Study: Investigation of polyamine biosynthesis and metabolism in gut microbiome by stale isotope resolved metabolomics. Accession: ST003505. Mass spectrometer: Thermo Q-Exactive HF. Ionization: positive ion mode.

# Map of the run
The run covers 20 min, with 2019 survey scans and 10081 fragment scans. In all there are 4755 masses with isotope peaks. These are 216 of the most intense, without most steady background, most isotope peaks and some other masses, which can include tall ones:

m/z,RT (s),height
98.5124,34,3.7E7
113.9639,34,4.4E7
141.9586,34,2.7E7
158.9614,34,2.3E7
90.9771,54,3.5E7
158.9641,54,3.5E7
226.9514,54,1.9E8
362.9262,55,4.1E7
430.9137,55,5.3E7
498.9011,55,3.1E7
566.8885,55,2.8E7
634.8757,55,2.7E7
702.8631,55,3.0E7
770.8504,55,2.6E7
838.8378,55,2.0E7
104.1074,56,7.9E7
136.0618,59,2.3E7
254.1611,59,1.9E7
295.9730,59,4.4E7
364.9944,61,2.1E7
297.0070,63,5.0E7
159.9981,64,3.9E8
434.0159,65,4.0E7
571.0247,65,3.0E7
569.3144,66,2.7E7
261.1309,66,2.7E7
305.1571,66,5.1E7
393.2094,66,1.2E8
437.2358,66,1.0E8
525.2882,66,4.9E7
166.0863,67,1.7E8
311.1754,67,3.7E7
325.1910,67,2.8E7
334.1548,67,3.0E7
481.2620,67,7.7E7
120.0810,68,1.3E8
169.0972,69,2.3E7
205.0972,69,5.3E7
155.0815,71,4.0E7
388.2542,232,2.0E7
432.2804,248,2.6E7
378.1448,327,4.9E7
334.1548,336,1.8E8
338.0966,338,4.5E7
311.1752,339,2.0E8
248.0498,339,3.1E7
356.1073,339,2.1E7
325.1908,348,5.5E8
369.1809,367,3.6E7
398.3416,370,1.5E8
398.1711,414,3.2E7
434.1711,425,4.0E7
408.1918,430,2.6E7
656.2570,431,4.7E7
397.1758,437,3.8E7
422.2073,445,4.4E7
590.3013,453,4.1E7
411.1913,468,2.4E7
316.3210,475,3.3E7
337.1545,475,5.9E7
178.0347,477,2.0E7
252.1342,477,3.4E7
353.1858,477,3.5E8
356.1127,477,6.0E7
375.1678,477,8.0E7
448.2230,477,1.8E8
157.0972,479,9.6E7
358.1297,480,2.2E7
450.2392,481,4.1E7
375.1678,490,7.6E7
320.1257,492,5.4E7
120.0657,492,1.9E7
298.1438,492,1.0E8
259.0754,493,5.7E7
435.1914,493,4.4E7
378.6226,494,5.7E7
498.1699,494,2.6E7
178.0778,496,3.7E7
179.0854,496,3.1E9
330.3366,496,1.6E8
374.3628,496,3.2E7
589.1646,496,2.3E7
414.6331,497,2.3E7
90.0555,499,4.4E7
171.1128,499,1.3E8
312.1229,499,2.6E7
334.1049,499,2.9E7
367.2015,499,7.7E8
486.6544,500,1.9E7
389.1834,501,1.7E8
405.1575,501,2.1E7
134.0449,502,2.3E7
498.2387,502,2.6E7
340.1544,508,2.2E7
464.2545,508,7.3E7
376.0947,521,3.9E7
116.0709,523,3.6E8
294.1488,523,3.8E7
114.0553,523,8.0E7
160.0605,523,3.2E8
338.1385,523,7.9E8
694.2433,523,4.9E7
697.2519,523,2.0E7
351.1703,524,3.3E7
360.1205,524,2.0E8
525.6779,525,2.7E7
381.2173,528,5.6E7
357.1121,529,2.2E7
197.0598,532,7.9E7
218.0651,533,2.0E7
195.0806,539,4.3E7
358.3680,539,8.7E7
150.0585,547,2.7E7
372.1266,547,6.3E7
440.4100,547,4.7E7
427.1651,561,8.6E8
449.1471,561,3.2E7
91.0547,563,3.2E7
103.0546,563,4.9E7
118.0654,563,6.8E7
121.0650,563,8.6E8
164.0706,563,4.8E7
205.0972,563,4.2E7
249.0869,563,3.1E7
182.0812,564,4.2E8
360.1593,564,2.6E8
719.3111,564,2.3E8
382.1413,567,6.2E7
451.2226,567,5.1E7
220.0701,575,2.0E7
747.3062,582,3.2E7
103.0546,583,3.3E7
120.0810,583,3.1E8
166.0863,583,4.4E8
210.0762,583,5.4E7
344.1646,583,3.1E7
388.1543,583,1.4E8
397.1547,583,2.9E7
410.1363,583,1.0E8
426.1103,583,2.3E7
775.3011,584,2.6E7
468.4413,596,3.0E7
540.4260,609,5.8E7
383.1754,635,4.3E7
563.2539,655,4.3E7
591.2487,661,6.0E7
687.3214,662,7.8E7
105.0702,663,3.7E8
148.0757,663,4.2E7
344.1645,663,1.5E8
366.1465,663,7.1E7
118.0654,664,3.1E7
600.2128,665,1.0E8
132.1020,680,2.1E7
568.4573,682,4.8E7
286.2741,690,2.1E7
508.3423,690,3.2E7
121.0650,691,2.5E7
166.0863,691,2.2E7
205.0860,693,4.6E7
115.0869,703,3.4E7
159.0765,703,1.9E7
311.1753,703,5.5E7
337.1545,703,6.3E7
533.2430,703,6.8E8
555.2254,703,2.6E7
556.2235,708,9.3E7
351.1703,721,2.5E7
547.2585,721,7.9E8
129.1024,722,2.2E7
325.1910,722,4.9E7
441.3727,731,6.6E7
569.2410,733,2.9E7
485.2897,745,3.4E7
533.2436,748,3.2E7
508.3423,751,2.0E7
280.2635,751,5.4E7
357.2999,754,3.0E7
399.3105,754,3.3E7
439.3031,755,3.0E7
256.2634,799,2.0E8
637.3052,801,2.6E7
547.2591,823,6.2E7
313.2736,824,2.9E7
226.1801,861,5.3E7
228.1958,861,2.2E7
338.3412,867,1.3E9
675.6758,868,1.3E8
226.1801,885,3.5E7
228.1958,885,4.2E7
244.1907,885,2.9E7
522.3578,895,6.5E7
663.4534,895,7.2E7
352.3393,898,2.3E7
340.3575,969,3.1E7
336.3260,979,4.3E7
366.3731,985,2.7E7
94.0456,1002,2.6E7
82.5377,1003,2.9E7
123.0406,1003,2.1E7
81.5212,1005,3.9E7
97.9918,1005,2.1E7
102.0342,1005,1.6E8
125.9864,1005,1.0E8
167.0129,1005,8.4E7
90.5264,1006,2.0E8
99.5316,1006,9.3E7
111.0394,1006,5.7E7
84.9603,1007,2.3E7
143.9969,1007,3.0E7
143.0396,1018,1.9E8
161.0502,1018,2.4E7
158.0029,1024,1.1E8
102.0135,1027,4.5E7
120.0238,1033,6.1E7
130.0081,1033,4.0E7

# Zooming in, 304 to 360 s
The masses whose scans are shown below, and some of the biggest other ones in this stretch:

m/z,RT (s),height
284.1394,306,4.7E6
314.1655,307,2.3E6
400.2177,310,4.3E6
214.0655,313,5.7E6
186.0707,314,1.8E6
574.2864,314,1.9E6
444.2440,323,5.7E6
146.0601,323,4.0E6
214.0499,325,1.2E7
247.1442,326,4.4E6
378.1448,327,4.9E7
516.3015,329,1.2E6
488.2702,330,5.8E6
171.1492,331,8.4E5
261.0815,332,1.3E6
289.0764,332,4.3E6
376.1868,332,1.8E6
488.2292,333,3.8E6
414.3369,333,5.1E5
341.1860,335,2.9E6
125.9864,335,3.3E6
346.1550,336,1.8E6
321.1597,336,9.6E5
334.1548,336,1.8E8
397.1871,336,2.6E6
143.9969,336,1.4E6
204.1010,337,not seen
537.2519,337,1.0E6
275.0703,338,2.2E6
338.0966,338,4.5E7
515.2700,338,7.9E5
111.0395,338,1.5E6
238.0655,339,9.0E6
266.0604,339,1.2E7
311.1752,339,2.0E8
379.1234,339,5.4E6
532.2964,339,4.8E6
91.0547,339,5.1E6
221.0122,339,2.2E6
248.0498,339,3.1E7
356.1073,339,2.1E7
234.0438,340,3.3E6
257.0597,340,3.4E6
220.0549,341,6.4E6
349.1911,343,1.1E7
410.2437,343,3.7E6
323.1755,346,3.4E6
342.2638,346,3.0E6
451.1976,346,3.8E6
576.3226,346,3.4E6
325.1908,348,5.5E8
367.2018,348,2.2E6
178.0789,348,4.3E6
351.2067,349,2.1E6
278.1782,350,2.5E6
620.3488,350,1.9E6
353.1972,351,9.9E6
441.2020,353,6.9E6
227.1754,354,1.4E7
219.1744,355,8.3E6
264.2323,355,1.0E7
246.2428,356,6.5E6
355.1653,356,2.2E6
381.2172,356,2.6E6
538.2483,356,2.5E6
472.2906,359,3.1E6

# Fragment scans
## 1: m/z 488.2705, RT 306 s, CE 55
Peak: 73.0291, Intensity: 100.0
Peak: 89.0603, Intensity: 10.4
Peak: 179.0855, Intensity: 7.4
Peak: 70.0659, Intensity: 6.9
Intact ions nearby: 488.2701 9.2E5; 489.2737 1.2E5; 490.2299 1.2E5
Tentatively O=C(O)CCOCCOCCOCCOCCOCCOCCOCCOCCC(=O)O (C20H38O12, [M+NH4]+).
Ranked candidates for C20H38O12 [M+NH4]+:
0.56 O=C(O)CCOCCOCCOCCOCCOCCOCCOCCOCCC(=O)O
0.05 O=C(CCC(=O)OCCOCCOCCOCCO)OCCOCCOCCOCCO
0.04 COC(=O)COCCOCCOCCOCCOCCOCCOCCOCC(=O)OC
0.35 none of these
Annotated peaks:
179.0855: C14H11+
89.0603: C4H9O2+
73.0291: C3H5O2+

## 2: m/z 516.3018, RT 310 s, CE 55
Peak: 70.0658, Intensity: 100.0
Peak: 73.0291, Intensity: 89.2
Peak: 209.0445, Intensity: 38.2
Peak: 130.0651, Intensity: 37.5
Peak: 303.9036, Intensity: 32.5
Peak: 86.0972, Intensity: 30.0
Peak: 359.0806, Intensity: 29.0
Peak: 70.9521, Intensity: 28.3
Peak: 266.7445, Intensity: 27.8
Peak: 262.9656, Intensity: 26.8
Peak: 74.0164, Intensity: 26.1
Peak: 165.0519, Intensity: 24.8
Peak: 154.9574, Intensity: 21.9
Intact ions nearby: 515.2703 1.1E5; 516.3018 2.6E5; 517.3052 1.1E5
Fragments with one fitting formula: 130.0651 C9H8N+, 86.0972 C5H12N+, 73.0291 C3H5O2+, 70.0658 C4H8N+.

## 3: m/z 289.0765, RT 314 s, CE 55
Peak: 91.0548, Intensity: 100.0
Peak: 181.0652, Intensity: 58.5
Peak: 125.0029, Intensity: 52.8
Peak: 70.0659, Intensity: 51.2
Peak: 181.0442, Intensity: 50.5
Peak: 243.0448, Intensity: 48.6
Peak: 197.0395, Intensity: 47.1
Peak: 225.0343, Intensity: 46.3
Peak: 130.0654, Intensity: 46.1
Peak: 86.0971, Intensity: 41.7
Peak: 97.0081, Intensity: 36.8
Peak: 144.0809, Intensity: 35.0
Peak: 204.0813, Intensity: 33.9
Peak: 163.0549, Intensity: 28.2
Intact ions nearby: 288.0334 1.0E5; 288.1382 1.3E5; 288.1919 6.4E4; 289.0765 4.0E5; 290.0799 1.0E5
Fragments with one fitting formula: 144.0809 C10H10N+, 130.0654 C9H8N+, 91.0548 C7H7+, 86.0971 C5H12N+.

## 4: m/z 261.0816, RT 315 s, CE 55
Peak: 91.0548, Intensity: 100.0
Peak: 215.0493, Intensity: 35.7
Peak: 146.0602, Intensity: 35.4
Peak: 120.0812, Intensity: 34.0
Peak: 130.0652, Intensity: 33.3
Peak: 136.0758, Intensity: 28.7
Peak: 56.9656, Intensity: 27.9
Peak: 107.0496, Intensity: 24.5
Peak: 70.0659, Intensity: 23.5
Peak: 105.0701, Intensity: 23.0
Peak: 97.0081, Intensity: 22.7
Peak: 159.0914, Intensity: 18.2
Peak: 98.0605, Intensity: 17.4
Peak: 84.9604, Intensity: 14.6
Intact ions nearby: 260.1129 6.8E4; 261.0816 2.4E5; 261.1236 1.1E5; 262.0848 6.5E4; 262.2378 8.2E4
Fragments with one fitting formula: 146.0602 C9H8NO+, 130.0652 C9H8N+, 120.0812 C8H10N+, 107.0496 C7H7O+, 91.0548 C7H7+.

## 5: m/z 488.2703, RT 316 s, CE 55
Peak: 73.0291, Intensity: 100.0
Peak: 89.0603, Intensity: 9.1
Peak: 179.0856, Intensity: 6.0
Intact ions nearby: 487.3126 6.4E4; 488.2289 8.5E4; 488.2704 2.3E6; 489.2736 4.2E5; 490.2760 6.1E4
Tentatively O=C(O)CCOCCOCCOCCOCCOCCOCCOCCOCCC(=O)O (C20H38O12, [M+NH4]+).
Ranked candidates for C20H38O12 [M+NH4]+:
0.56 O=C(O)CCOCCOCCOCCOCCOCCOCCOCCOCCC(=O)O
0.05 O=C(CCC(=O)OCCOCCOCCOCCO)OCCOCCOCCOCCO
0.04 COC(=O)COCCOCCOCCOCCOCCOCCOCCOCC(=O)OC
0.35 none of these
Annotated peaks:
179.0856: C14H11+
89.0603: C4H9O2+
73.0291: C3H5O2+

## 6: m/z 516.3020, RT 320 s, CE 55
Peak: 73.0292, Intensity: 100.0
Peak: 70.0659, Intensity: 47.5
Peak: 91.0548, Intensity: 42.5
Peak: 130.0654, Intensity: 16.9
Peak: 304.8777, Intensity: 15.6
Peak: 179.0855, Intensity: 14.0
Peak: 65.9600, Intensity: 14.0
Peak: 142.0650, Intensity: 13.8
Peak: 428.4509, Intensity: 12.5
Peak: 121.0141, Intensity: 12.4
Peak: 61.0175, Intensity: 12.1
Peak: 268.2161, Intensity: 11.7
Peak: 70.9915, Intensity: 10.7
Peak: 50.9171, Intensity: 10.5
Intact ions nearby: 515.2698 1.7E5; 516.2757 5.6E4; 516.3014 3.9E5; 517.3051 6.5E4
Fragments with one fitting formula: 130.0654 C9H8N+, 91.0548 C7H7+, 73.0292 C3H5O2+.

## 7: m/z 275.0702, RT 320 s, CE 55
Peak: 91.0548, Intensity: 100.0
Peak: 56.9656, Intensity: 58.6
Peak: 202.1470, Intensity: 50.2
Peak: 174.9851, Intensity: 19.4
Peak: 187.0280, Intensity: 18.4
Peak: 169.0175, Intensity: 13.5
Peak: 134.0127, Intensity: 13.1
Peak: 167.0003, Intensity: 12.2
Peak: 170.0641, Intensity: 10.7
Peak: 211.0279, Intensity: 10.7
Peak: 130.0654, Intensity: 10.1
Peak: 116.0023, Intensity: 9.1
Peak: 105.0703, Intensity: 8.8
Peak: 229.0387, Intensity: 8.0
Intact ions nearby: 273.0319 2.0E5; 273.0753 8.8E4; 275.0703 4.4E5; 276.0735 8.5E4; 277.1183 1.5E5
Fragments with one fitting formula: 130.0654 C9H8N+, 105.0703 C8H9+, 91.0548 C7H7+.

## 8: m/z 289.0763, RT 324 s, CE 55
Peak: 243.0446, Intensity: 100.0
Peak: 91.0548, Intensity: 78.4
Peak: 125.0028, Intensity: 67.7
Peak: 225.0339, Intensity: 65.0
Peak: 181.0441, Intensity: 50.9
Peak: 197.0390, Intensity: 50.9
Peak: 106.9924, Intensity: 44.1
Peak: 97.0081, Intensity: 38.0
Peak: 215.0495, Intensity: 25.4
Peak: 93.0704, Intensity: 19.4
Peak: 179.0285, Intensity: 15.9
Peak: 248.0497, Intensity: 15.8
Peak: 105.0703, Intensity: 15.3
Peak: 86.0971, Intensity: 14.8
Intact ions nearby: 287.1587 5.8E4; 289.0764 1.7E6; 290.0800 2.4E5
Fragments with one fitting formula: 105.0703 C8H9+, 93.0704 C7H9+, 91.0548 C7H7+, 86.0971 C5H12N+.

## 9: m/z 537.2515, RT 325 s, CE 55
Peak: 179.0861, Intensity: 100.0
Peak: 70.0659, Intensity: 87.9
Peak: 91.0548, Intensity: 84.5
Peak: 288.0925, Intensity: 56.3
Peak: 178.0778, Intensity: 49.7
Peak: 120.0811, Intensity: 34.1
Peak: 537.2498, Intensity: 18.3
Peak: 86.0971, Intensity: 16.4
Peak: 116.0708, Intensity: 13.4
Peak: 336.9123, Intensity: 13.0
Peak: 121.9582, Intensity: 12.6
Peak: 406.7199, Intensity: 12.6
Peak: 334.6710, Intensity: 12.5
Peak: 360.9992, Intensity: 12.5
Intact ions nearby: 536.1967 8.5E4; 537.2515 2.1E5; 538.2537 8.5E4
Fragments with one fitting formula: 120.0811 C8H10N+, 116.0708 C5H10NO2+, 91.0548 C7H7+, 86.0971 C5H12N+, 70.0659 C4H8N+.

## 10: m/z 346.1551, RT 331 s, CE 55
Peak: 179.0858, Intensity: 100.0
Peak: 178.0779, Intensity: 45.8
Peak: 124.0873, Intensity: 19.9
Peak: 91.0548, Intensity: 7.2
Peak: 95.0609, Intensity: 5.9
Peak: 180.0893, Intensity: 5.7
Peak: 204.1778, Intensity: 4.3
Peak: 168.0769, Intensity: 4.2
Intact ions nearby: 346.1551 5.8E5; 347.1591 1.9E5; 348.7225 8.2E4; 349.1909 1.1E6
C21H20N3O2+; most likely C21H19N3O2 as [M+H]+. No structure assigned. Likely class: Fluorenes.
Ranked candidates for C21H19N3O2 [M+H]+:
0.05 C=Nc1cc(NC(=O)OCC2c3ccccc3-c3ccccc32)n(C)c1
0.04 O=C(OCC1c2ccccc2-c2ccccc21)N1CCc2[nH]ncc2C1 (in silico)
0.03 O=C(NCC=Cc1cn[nH]c1)OCC1c2ccccc2-c2ccccc21
0.88 none of these
Annotated peaks:
179.0858: C14H11+ (loss of C7H9N3O2)
178.0779: C14H10+•
168.0769: C7H10N3O2+ (loss of C14H10)
124.0873: C6H10N3+
95.0609: C5H7N2+
91.0548: C7H7+

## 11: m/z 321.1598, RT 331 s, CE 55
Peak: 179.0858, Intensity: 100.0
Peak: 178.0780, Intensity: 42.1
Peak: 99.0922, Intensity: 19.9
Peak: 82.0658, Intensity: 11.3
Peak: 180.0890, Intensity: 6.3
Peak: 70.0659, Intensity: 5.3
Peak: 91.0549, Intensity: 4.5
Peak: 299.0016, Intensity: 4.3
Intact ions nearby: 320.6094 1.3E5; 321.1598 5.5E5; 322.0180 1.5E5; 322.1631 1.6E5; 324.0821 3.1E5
Ion formula probably C20H21N2O2+. Likely class: Fluorenes.
Annotated peaks:
179.0858: C14H11+ (loss of C6H10N2O2)
178.0780: C14H10+•
99.0922: C5H11N2+
91.0549: C7H7+
82.0658: C5H8N+
70.0659: C4H8N+

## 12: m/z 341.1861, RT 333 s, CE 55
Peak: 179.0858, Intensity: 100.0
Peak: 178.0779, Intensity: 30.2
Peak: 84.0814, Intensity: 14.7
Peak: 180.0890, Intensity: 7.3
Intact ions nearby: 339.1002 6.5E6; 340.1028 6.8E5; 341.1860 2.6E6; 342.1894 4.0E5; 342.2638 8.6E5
The ion is C20H25N2O3+. Likely class: Fluorenes.
Annotated peaks:
179.0858: C14H11+ (loss of C6H14N2O3)
178.0779: C14H10+•
84.0814: C5H10N+

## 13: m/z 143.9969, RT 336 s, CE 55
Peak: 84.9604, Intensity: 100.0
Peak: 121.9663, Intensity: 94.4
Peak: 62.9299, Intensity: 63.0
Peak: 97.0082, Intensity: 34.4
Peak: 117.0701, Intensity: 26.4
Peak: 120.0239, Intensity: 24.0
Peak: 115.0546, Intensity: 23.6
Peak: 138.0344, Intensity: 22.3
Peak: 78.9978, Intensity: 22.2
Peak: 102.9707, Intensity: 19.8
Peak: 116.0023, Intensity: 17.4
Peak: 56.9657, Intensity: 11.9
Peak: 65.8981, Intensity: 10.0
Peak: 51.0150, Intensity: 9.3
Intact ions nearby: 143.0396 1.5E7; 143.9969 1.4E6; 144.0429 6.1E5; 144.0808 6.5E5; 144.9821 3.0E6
Mass differences fit CO to 116.0023.

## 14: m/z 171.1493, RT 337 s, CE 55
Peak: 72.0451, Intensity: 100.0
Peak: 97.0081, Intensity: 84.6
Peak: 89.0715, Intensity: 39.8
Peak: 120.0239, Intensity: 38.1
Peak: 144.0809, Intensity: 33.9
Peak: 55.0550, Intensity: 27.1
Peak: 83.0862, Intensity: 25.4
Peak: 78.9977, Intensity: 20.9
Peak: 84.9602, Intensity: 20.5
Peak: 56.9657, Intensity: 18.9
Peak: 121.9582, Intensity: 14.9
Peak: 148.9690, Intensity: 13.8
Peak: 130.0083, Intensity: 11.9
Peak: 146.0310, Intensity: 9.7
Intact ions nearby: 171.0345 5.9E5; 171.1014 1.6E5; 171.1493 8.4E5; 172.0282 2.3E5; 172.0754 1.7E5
C9H19N2O+; most likely C9H18N2O as [M+H]+. No structure assigned. Much of the strong signal is not assigned to this ion.

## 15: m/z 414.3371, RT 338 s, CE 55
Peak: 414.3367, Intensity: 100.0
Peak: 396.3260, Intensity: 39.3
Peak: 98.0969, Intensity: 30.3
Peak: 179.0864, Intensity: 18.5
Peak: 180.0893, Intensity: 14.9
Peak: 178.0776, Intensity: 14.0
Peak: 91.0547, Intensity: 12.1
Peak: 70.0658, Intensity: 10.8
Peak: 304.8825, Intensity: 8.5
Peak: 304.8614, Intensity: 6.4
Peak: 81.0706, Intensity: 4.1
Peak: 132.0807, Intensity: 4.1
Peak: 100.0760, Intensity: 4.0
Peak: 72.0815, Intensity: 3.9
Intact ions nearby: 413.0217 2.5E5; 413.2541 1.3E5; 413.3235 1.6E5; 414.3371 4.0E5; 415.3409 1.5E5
Ion formula probably C27H44NO2+.
Annotated peaks:
414.3367: C27H44NO2+ precursor
179.0864: C14H11+
178.0776: C14H10+•
132.0807: C9H10N+
100.0760: C5H10NO+
98.0969: C6H12N+
91.0547: C7H7+
81.0706: C6H9+
72.0815: C4H10N+
70.0658: C4H8N+

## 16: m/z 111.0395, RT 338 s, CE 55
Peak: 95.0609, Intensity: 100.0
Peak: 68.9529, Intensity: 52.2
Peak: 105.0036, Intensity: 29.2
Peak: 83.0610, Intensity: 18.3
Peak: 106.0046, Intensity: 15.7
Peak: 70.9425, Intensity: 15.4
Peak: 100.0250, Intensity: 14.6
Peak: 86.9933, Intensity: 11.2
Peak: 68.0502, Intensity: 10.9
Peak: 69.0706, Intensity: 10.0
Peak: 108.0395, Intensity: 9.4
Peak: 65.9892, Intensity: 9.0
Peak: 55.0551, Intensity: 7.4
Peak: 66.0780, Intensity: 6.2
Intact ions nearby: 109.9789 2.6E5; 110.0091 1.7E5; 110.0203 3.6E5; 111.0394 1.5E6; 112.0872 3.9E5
Unknown.

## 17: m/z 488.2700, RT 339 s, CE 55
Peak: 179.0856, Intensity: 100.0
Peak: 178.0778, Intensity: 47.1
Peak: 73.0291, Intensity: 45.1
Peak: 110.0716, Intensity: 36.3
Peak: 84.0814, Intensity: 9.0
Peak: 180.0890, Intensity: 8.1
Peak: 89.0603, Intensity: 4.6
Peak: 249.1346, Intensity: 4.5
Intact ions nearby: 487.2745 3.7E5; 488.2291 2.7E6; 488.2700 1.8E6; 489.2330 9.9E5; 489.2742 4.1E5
Fragments with one fitting formula: 110.0716 C5H8N3+, 84.0814 C5H10N+, 73.0291 C3H5O2+. The spectrum may be mixed.

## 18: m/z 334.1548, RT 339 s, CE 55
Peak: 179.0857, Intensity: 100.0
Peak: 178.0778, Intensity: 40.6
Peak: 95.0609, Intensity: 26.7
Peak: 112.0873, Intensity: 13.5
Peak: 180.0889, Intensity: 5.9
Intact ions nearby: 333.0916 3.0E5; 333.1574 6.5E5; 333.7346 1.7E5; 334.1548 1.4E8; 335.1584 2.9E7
C20H20N3O2+; most likely C20H19N3O2 as [M+H]+. No structure assigned. Likely class: Fluorenes.
Annotated peaks:
179.0857: C14H11+ (loss of C6H9N3O2)
178.0778: C14H10+•
112.0873: C5H10N3+
95.0609: C5H7N2+

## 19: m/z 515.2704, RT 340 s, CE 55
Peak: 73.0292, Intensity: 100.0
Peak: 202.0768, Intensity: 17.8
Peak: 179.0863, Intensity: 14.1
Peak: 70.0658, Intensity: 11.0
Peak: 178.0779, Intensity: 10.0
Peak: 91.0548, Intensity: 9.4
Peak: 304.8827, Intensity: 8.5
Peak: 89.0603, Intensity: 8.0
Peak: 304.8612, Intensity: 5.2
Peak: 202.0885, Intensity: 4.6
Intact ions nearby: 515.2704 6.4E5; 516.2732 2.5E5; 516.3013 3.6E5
Fragments with one fitting formula: 91.0548 C7H7+, 89.0603 C4H9O2+, 73.0292 C3H5O2+, 70.0658 C4H8N+.

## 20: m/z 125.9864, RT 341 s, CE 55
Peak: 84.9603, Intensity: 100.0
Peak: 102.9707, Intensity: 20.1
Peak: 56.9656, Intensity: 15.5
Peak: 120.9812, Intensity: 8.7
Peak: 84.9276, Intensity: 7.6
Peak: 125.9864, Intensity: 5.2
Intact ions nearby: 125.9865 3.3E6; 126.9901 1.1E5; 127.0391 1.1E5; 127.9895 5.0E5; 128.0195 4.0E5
Likely calcium adduct ion: CaC3H4NO2+.

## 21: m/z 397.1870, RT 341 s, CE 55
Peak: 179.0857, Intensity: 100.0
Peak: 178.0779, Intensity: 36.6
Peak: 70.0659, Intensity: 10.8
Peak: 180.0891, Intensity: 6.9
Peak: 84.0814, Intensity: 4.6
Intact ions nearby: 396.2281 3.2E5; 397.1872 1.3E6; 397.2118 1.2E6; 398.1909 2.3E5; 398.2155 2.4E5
Tentatively N=C(N)NCCCC(NC(=O)OCC1c2ccccc2-c2ccccc21)C(=O)O (C21H24N4O4, [M+H]+).
Ranked candidates for C21H24N4O4 [M+H]+:
0.68 N=C(N)NCCCC(NC(=O)OCC1c2ccccc2-c2ccccc21)C(=O)O
0.04 NC(N)=NCCCC(N)C(=O)OC(=O)OCC1c2ccccc2-c2ccccc21
0.03 NC(=NCCCC(N)C(=O)O)NC(=O)OCC1c2ccccc2-c2ccccc21
0.25 none of these
Annotated peaks:
179.0857: C14H11+
178.0779: C14H10+•
84.0814: C5H10N+
70.0659: C4H8N+

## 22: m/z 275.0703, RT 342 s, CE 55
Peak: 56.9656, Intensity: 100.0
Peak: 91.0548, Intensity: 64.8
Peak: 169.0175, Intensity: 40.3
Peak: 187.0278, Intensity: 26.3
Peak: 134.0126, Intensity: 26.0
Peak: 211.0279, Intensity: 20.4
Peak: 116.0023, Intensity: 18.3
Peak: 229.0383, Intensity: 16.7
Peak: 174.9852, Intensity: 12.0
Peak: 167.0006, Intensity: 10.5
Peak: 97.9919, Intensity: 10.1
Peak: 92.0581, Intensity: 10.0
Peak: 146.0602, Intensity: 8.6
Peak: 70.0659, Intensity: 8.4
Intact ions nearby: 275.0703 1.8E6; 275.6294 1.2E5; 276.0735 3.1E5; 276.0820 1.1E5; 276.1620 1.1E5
Fragments with one fitting formula: 146.0602 C9H8NO+, 91.0548 C7H7+, 70.0659 C4H8N+.

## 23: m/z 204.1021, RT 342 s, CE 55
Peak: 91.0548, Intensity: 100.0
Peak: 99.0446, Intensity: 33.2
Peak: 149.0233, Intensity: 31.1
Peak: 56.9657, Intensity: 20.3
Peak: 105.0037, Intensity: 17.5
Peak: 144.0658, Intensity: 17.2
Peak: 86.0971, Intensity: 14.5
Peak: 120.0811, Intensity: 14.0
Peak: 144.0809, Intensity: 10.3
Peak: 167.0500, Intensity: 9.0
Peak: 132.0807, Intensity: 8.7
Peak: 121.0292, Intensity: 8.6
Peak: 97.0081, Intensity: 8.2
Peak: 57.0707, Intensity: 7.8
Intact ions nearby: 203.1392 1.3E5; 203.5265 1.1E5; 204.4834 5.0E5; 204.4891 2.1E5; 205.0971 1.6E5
Ion formula probably C12H14NO2+. The call may need more than this one scan.
Annotated peaks:
144.0809: C10H10N+ (loss of C2H4O2)
132.0807: C9H10N+ (loss of C3H4O2)
121.0292: C7H5O2+ (loss of C5H9N)
120.0811: C8H10N+ (loss of C4H4O2)
99.0446: C5H7O2+ (loss of C7H7N)
91.0548: C7H7+ (loss of C5H7NO2)
57.0707: C4H9+ (loss of C8H5NO2)

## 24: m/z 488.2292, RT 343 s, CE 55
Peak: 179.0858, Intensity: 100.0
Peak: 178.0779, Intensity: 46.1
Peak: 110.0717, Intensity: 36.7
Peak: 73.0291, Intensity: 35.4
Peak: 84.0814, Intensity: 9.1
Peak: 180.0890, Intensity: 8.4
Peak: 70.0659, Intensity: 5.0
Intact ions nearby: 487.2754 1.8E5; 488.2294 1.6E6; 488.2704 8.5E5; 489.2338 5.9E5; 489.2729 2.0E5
Formula candidates: C27H30N5O4+ 0.26. Fragments with one fitting formula: 110.0717 C5H8N3+, 84.0814 C5H10N+, 73.0291 C3H5O2+.

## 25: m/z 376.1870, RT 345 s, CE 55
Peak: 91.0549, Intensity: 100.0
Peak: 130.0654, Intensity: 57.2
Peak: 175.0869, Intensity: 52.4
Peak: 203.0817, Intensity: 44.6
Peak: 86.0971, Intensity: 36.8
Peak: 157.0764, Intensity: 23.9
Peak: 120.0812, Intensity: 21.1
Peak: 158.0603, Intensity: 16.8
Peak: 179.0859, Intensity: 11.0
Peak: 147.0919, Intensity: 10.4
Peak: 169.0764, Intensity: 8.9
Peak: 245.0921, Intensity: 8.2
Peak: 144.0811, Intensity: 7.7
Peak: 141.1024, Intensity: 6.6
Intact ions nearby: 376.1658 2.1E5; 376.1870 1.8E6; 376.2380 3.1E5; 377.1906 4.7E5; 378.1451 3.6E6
C19H26N3O5+; most likely C19H25N3O5 as [M+H]+. No structure assigned. Likely class: Carboxylic acids and derivatives.
Annotated peaks:
245.0921: C13H13N2O3+ (loss of C6H13NO2)
203.0817: C11H11N2O2+ (loss of C8H15NO3)
179.0859: C14H11+ (loss of C5H15N3O5)
175.0869: C10H11N2O+
169.0764: C11H9N2+
158.0603: C10H8NO+
157.0764: C10H9N2+
147.0919: C9H11N2+
144.0811: C10H10N+
141.1024: C7H13N2O+
130.0654: C9H8N+
120.0812: C8H10N+
91.0549: C7H7+
86.0971: C5H12N+

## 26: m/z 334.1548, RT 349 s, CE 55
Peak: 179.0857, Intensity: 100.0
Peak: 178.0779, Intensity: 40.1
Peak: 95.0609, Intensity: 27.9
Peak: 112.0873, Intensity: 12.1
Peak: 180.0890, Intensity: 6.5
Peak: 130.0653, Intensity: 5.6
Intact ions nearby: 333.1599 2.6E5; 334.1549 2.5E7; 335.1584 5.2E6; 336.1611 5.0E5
C20H20N3O2+; most likely C20H19N3O2 as [M+H]+. No structure assigned. Likely class: Fluorenes.
Annotated peaks:
179.0857: C14H11+ (loss of C6H9N3O2)
178.0779: C14H10+•
130.0653: C9H8N+
112.0873: C5H10N3+
95.0609: C5H7N2+

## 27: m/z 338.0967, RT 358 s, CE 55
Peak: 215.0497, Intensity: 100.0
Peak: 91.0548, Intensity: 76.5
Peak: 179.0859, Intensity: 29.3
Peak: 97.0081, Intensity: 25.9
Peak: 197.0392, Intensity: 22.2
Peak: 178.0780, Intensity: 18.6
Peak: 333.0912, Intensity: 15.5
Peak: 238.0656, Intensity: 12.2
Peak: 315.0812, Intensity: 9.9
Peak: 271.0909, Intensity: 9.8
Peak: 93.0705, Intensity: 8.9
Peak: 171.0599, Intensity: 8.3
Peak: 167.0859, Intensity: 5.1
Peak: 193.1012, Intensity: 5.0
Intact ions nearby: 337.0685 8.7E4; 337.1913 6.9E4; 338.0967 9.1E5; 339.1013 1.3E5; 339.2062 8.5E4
Best formula C15H16FN3O3S as [M+H]+; not identified further.
Annotated peaks:
271.0909: C15H15N2OS+ (loss of H2FNO2)
215.0497: C8H11N2O3S+ (loss of C7H6FN)
178.0780: C9H9FN3+ (loss of C6H8O3S)
97.0081: C5H2FO+

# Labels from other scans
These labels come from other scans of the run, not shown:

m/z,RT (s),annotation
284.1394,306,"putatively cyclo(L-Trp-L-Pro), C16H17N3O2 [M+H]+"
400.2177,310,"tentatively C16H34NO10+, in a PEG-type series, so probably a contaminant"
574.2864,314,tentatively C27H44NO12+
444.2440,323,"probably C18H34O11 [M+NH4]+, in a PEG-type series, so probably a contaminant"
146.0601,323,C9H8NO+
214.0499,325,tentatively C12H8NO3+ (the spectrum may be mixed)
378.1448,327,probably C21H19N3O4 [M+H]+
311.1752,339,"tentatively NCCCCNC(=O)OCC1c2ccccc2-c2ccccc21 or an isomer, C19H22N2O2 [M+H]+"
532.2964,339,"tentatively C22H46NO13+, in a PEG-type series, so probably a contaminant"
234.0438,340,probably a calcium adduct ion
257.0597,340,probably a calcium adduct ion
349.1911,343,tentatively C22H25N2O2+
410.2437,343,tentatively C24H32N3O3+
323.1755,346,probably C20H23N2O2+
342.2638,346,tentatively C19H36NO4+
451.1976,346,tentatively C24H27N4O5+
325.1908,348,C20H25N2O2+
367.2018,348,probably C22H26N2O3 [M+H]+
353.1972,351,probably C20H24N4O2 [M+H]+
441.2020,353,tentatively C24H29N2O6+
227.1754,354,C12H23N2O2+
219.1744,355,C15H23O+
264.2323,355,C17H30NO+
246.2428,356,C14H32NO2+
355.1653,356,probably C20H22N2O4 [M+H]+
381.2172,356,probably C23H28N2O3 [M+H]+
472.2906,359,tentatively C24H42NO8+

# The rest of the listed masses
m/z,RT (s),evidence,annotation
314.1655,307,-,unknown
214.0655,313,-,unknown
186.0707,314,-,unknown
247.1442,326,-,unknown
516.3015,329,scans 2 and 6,unknown
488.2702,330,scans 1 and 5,"tentatively O=C(O)CCOCCOCCOCCOCCOCCOCCOCCOCCC(=O)O, C20H38O12 [M+NH4]+, usually a lab contaminant"
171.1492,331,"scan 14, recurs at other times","probably C9H18N2O [M+H]+ (the spectrum may be mixed) (perhaps background, or a peak's tail)"
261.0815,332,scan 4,unknown
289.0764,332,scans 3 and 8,unknown
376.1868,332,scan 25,probably C19H25N3O5 [M+H]+
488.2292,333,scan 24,unknown
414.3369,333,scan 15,tentatively C27H44NO2+
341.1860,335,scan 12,C20H25N2O3+
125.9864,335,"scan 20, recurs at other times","probably a calcium adduct ion (perhaps background, or a peak's tail)"
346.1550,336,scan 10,probably C21H19N3O2 [M+H]+
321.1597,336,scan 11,tentatively C20H21N2O2+
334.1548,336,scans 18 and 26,probably C20H19N3O2 [M+H]+
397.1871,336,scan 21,"tentatively N=C(N)NCCCC(NC(=O)OCC1c2ccccc2-c2ccccc21)C(=O)O, C21H24N4O4 [M+H]+"
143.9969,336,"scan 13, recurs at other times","unknown (perhaps background, or a peak's tail)"
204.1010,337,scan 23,"tentatively C12H14NO2+ (not in the survey scan, so doubtful)"
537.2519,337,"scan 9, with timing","probably [M+Na]+ of the molecule that gives 532.2964 (tentatively C22H42O13), in a PEG-type series, so probably a contaminant"
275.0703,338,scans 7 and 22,unknown
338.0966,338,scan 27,probably C15H16FN3O3S [M+H]+
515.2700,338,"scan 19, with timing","probably [M+H]+ of the molecule that gives 532.2964 (tentatively C22H42O13), in a PEG-type series, so probably a contaminant"
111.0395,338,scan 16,unknown
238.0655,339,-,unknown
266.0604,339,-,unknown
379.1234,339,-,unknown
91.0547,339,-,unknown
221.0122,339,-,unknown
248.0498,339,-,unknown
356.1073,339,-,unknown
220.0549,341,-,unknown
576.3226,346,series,"probably a PEG-type polymer or detergent, one of a series 44.026 Da apart in neutral mass"
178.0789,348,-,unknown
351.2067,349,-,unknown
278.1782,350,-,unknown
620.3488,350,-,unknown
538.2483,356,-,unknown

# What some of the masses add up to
- At 339 s, 3 masses probably come from one molecule, C22H42O13, in a PEG-type series, so probably a contaminant: 532.2964 [M+NH4]+, 515.2700 [M+H]+ and 537.2519 [M+Na]+.